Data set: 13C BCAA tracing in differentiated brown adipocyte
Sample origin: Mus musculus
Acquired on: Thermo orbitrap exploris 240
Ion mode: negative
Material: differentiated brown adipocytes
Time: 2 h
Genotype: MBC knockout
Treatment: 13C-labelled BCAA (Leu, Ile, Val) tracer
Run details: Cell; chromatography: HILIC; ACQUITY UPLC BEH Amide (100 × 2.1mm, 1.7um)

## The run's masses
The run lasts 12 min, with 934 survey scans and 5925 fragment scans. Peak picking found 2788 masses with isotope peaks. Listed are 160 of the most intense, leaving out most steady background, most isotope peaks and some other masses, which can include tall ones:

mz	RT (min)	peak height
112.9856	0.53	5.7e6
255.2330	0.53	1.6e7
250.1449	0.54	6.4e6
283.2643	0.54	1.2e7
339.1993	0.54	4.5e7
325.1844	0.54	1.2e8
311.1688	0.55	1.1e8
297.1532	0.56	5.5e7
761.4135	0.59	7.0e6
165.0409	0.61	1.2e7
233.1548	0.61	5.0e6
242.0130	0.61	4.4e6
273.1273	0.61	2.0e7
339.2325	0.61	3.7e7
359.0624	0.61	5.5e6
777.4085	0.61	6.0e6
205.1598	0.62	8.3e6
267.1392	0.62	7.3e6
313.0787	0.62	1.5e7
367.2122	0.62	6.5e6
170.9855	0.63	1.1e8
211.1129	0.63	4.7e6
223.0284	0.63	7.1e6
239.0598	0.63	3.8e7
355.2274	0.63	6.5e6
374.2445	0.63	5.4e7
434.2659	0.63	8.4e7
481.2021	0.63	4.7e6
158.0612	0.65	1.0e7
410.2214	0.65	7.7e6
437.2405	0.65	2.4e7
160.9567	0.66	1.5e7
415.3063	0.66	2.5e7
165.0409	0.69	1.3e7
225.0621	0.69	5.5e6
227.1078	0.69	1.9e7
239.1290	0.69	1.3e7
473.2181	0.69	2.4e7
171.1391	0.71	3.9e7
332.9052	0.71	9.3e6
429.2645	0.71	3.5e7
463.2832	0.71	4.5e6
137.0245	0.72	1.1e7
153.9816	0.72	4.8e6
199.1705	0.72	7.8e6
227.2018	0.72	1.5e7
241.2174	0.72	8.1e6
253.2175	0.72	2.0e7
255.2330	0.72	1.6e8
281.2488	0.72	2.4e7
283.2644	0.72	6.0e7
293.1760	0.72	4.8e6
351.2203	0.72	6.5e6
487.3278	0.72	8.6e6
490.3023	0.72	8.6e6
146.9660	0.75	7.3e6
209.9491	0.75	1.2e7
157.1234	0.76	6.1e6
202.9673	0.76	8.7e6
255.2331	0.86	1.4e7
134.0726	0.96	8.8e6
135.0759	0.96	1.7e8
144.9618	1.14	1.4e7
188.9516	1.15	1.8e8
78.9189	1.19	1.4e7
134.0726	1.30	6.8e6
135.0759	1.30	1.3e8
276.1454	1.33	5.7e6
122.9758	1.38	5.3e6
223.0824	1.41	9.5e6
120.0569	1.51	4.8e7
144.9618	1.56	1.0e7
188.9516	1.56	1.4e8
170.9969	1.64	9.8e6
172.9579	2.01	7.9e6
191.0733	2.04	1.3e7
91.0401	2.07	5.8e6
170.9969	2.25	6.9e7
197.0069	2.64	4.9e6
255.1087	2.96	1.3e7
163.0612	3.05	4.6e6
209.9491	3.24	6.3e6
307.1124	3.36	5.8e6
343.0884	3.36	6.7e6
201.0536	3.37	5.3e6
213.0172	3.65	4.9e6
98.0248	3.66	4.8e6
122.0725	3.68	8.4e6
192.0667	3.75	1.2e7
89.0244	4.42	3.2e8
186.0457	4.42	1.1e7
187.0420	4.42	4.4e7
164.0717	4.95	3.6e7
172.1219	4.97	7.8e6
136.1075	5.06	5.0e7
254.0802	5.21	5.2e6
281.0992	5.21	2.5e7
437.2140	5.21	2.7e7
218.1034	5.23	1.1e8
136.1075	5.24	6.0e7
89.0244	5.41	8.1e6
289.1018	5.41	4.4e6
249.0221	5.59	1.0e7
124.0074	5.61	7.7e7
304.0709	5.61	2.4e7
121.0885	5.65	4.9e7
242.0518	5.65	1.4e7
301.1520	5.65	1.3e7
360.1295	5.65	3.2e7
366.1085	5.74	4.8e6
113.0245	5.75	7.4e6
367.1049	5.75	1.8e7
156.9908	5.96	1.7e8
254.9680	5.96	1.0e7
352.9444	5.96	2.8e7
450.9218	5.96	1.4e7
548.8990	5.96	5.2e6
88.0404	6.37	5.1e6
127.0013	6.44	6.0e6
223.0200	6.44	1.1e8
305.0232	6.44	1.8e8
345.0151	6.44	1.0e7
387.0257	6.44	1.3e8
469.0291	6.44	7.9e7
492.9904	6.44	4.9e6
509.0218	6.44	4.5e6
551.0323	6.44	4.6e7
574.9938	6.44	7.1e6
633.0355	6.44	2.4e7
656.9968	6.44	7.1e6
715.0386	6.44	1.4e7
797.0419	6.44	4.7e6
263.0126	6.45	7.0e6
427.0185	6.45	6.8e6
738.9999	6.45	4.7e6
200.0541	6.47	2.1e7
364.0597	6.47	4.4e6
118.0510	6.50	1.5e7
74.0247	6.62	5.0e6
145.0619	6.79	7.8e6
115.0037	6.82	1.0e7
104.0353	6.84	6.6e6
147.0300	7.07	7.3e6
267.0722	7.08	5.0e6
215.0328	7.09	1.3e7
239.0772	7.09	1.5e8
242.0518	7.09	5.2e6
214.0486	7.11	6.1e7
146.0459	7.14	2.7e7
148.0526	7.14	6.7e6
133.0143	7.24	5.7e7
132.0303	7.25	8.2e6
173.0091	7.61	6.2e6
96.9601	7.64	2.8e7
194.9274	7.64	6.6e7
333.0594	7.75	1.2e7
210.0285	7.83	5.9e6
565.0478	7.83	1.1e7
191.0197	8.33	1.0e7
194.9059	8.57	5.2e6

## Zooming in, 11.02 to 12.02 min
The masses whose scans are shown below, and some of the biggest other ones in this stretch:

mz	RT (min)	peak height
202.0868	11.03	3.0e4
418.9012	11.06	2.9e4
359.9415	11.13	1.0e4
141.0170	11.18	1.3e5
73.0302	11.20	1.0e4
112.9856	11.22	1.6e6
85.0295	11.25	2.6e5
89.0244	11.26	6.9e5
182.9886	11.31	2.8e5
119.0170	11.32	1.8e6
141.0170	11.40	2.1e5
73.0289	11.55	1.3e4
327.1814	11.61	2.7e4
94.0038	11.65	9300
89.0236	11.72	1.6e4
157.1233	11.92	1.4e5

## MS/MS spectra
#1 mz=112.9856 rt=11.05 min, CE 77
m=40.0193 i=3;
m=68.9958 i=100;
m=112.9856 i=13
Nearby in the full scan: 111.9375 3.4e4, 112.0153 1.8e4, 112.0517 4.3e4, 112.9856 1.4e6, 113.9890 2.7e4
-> Ion formula C2F3O2-; adduct and structure open. May be an in-source fragment.
Peak assignments:
- 68.9958 = CF3-
- 112.9856 = C2F3O2- (precursor)

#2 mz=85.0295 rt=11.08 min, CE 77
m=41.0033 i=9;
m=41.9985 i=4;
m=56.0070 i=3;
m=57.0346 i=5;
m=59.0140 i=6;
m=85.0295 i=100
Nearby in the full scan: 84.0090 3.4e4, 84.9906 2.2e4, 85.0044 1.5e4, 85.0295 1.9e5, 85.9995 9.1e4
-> Ion C4H5O2-, likely [M-H]- of C4H6O2; structure open.
Structure candidates for C4H6O2 [M-H]-, most likely first:
- 0.29 Methacrylic acid, C=C(C)C(=O)O
- 0.08 But-3-enoic acid, C=CCC(=O)O
- 0.08 buta-1,3-diene-2,3-diol, C=C(O)C(=C)O
- 0.04 Vinyl acetate, C=COC(C)=O
- 0.51 not listed
Peak assignments:
- 41.0033 = C2HO-
- 57.0346 = C3H5O-
- 59.0140 = C2H3O2-
- 85.0295 = C4H5O2- (precursor)

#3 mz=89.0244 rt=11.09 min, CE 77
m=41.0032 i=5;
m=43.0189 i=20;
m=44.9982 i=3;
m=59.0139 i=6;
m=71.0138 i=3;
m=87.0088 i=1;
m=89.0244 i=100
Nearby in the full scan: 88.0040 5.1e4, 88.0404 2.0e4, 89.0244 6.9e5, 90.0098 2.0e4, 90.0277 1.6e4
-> Ion formula C3H5O3-; adduct and structure open.
Peak assignments:
- 41.0032 = C2HO-
- 43.0189 = C2H3O-
- 44.9982 = CHO2-
- 59.0139 = C2H3O2-
- 71.0138 = C3H3O2-
- 89.0244 = C3H5O3- (precursor)

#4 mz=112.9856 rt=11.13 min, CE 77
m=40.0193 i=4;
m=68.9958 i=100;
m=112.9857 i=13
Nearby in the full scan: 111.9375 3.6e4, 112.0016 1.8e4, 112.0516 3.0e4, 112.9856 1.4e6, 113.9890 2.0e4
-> Ion formula C2F3O2-; adduct and structure open. May be an in-source fragment.
Peak assignments:
- 68.9958 = CF3-
- 112.9857 = C2F3O2- (precursor)

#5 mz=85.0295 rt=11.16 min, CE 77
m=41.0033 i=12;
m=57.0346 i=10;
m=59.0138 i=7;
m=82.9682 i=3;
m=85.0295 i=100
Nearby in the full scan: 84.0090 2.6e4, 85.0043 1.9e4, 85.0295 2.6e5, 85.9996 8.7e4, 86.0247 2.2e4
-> Ion C4H5O2-, likely [M-H]- of C4H6O2; structure open.
Structure candidates for C4H6O2 [M-H]-, most likely first:
- 0.29 Methacrylic acid, C=C(C)C(=O)O
- 0.08 But-3-enoic acid, C=CCC(=O)O
- 0.08 buta-1,3-diene-2,3-diol, C=C(O)C(=C)O
- 0.04 Vinyl acetate, C=COC(C)=O
- 0.51 not listed
Peak assignments:
- 41.0033 = C2HO-
- 57.0346 = C3H5O-
- 59.0138 = C2H3O2-
- 85.0295 = C4H5O2- (precursor)

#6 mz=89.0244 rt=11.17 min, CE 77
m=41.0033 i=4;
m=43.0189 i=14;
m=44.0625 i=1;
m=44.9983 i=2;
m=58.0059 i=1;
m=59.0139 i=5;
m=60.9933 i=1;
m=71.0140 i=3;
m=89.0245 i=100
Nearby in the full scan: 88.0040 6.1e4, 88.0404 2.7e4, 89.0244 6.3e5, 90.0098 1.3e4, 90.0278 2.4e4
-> Ion formula C3H5O3-; adduct and structure open.
Peak assignments:
- 41.0033 = C2HO-
- 43.0189 = C2H3O-
- 44.9983 = CHO2-
- 59.0139 = C2H3O2-
- 60.9933 = CHO3-
- 71.0140 = C3H3O2-
- 89.0245 = C3H5O3- (precursor)

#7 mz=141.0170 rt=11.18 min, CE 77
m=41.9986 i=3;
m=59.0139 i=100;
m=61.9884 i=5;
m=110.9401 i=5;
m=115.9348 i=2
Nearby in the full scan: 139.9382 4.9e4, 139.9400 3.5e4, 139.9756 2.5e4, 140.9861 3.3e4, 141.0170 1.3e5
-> Ion formula C4H6NaO4-; adduct and structure open. This ion alone may not settle the call.
Peak assignments:
- 59.0139 = C2H3O2-

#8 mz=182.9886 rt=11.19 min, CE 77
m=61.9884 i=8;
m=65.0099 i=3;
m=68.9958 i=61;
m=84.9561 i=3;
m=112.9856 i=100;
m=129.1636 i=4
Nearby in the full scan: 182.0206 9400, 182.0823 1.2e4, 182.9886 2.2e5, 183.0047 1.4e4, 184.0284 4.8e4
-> Ion formula C3HF6O2-; adduct and structure open. Class: Organooxygen compounds.
Peak assignments:
- 68.9958 = CF3-
- 112.9856 = C2F3O2-

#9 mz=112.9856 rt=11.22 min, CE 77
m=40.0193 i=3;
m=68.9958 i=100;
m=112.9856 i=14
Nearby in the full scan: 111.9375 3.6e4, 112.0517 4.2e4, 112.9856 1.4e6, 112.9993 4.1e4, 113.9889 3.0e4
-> Ion formula C2F3O2-; adduct and structure open. May be an in-source fragment.
Peak assignments:
- 68.9958 = CF3-
- 112.9856 = C2F3O2- (precursor)

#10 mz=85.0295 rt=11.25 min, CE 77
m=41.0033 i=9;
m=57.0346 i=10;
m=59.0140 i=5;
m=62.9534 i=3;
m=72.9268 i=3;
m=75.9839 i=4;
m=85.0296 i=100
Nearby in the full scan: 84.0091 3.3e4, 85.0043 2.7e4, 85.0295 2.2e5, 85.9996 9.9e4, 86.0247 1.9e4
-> Ion C4H5O2-, likely [M-H]- of C4H6O2; structure open.
Structure candidates for C4H6O2 [M-H]-, most likely first:
- 0.29 Methacrylic acid, C=C(C)C(=O)O
- 0.08 But-3-enoic acid, C=CCC(=O)O
- 0.08 buta-1,3-diene-2,3-diol, C=C(O)C(=C)O
- 0.04 Vinyl acetate, C=COC(C)=O
- 0.51 not listed
Peak assignments:
- 41.0033 = C2HO-
- 57.0346 = C3H5O-
- 59.0140 = C2H3O2-
- 85.0296 = C4H5O2- (precursor)

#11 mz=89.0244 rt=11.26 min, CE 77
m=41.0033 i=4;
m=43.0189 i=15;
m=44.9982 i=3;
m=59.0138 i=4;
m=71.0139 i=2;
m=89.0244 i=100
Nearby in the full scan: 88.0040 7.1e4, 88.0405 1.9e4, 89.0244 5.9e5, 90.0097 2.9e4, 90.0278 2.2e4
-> Ion formula C3H5O3-; adduct and structure open.
Peak assignments:
- 41.0033 = C2HO-
- 43.0189 = C2H3O-
- 44.9982 = CHO2-
- 59.0138 = C2H3O2-
- 71.0139 = C3H3O2-
- 89.0244 = C3H5O3- (precursor)

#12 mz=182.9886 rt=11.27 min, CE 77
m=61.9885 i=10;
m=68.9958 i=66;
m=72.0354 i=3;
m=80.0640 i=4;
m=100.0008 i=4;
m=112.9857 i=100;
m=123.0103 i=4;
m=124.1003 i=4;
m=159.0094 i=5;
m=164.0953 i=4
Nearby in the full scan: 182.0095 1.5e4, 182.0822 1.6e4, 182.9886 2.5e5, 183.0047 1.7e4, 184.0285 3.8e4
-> Ion formula C3HF6O2-; adduct and structure open.
Peak assignments:
- 68.9958 = CF3-
- 112.9857 = C2F3O2-

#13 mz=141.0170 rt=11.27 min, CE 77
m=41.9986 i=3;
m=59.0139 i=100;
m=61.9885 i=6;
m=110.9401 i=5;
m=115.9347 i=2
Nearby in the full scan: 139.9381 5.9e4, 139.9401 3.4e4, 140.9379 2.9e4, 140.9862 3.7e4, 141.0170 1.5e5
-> Ion formula C4H6NaO4-; adduct and structure open. This ion alone may not settle the call.
Peak assignments:
- 59.0139 = C2H3O2-

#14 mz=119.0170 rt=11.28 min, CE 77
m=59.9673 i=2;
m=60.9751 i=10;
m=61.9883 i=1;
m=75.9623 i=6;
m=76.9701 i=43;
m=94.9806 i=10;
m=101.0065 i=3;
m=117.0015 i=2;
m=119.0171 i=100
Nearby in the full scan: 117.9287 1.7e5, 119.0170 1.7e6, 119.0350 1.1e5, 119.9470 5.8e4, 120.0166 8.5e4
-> Ion formula probably C4H7O2S-.
Peak assignments:
- 60.9751 = CHOS-
- 76.9701 = CHO2S-
- 101.0065 = C4H5OS-
- 119.0171 = C4H7O2S- (precursor)

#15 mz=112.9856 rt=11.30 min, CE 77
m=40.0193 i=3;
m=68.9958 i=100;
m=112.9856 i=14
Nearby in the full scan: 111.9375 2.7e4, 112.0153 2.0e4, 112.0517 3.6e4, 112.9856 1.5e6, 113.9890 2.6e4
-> Ion formula C2F3O2-; adduct and structure open. Class: Carboxylic acids and derivatives. May be an in-source fragment.
Peak assignments:
- 68.9958 = CF3-
- 112.9856 = C2F3O2- (precursor)

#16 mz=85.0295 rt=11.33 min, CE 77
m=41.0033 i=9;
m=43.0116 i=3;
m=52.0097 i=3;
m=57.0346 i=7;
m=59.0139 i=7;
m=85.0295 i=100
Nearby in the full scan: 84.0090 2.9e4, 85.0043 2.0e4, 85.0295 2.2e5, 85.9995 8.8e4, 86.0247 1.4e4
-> Ion C4H5O2-, likely [M-H]- of C4H6O2; structure open.
Structure candidates for C4H6O2 [M-H]-, most likely first:
- 0.18 Methacrylic acid, C=C(C)C(=O)O
- 0.12 Crotonic acid, CC=CC(=O)O
- 0.09 buta-1,3-diene-2,3-diol, C=C(O)C(=C)O
- 0.05 Vinyl acetate, C=COC(C)=O
- 0.56 not listed
Peak assignments:
- 41.0033 = C2HO-
- 57.0346 = C3H5O-
- 59.0139 = C2H3O2-
- 85.0295 = C4H5O2- (precursor)

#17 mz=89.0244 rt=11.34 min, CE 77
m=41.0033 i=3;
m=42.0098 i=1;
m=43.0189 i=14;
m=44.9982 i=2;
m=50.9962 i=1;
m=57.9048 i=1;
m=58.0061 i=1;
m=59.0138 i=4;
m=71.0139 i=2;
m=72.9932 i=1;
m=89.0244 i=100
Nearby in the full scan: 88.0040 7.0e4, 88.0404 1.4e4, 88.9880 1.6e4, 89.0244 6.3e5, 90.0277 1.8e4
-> Ion formula C3H5O3-; adduct and structure open.
Peak assignments:
- 41.0033 = C2HO-
- 43.0189 = C2H3O-
- 44.9982 = CHO2-
- 59.0138 = C2H3O2-
- 71.0139 = C3H3O2-
- 72.9932 = C2HO3-
- 89.0244 = C3H5O3- (precursor)

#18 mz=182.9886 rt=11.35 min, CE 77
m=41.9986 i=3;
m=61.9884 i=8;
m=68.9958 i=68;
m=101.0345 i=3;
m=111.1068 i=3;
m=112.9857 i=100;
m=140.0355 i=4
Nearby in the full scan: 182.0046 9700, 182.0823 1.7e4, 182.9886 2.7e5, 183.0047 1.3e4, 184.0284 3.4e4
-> Ion formula C3HF6O2-; adduct and structure open.
Peak assignments:
- 68.9958 = CF3-
- 112.9857 = C2F3O2-

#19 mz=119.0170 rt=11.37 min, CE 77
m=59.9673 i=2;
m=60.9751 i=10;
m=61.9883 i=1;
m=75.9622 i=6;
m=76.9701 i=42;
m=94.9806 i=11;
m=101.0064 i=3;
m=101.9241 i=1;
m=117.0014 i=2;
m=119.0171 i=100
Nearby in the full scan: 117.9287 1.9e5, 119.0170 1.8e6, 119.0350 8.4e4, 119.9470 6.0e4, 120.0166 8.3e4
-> Ion formula probably C4H7O2S-.
Peak assignments:
- 60.9751 = CHOS-
- 76.9701 = CHO2S-
- 101.0064 = C4H5OS-
- 119.0171 = C4H7O2S- (precursor)

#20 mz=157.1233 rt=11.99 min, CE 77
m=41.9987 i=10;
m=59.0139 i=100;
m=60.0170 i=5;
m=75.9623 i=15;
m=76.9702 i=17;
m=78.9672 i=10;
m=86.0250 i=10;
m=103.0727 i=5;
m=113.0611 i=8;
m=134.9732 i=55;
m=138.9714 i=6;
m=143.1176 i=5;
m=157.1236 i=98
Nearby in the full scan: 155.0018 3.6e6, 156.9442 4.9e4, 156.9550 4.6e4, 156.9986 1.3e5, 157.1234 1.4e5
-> Ion C9H17O2-, likely [M-H]- of C9H18O2; structure open. The spectrum may be mixed.

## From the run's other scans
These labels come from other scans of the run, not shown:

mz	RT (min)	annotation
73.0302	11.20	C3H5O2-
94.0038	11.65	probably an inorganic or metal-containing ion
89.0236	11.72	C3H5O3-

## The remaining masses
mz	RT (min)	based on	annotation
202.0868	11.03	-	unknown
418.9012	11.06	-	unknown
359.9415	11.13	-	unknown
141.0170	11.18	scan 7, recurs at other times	probably C4H6NaO4- (perhaps background, or a peak's tail)
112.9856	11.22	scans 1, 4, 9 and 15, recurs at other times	C2F3O2- (perhaps background, or a peak's tail)
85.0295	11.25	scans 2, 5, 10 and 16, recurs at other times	probably C4H6O2 [M-H]- (perhaps background, or a peak's tail)
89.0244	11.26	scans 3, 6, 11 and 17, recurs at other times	C3H5O3- (perhaps background, or a peak's tail)
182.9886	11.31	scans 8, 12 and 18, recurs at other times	C3HF6O2- (perhaps background, or a peak's tail)
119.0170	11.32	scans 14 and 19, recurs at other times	tentatively C4H7O2S- (perhaps background, or a peak's tail)
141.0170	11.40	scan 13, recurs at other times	probably C4H6NaO4- (perhaps background, or a peak's tail)
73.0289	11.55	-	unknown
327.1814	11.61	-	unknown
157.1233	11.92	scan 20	probably C9H18O2 [M-H]- (the spectrum may be mixed)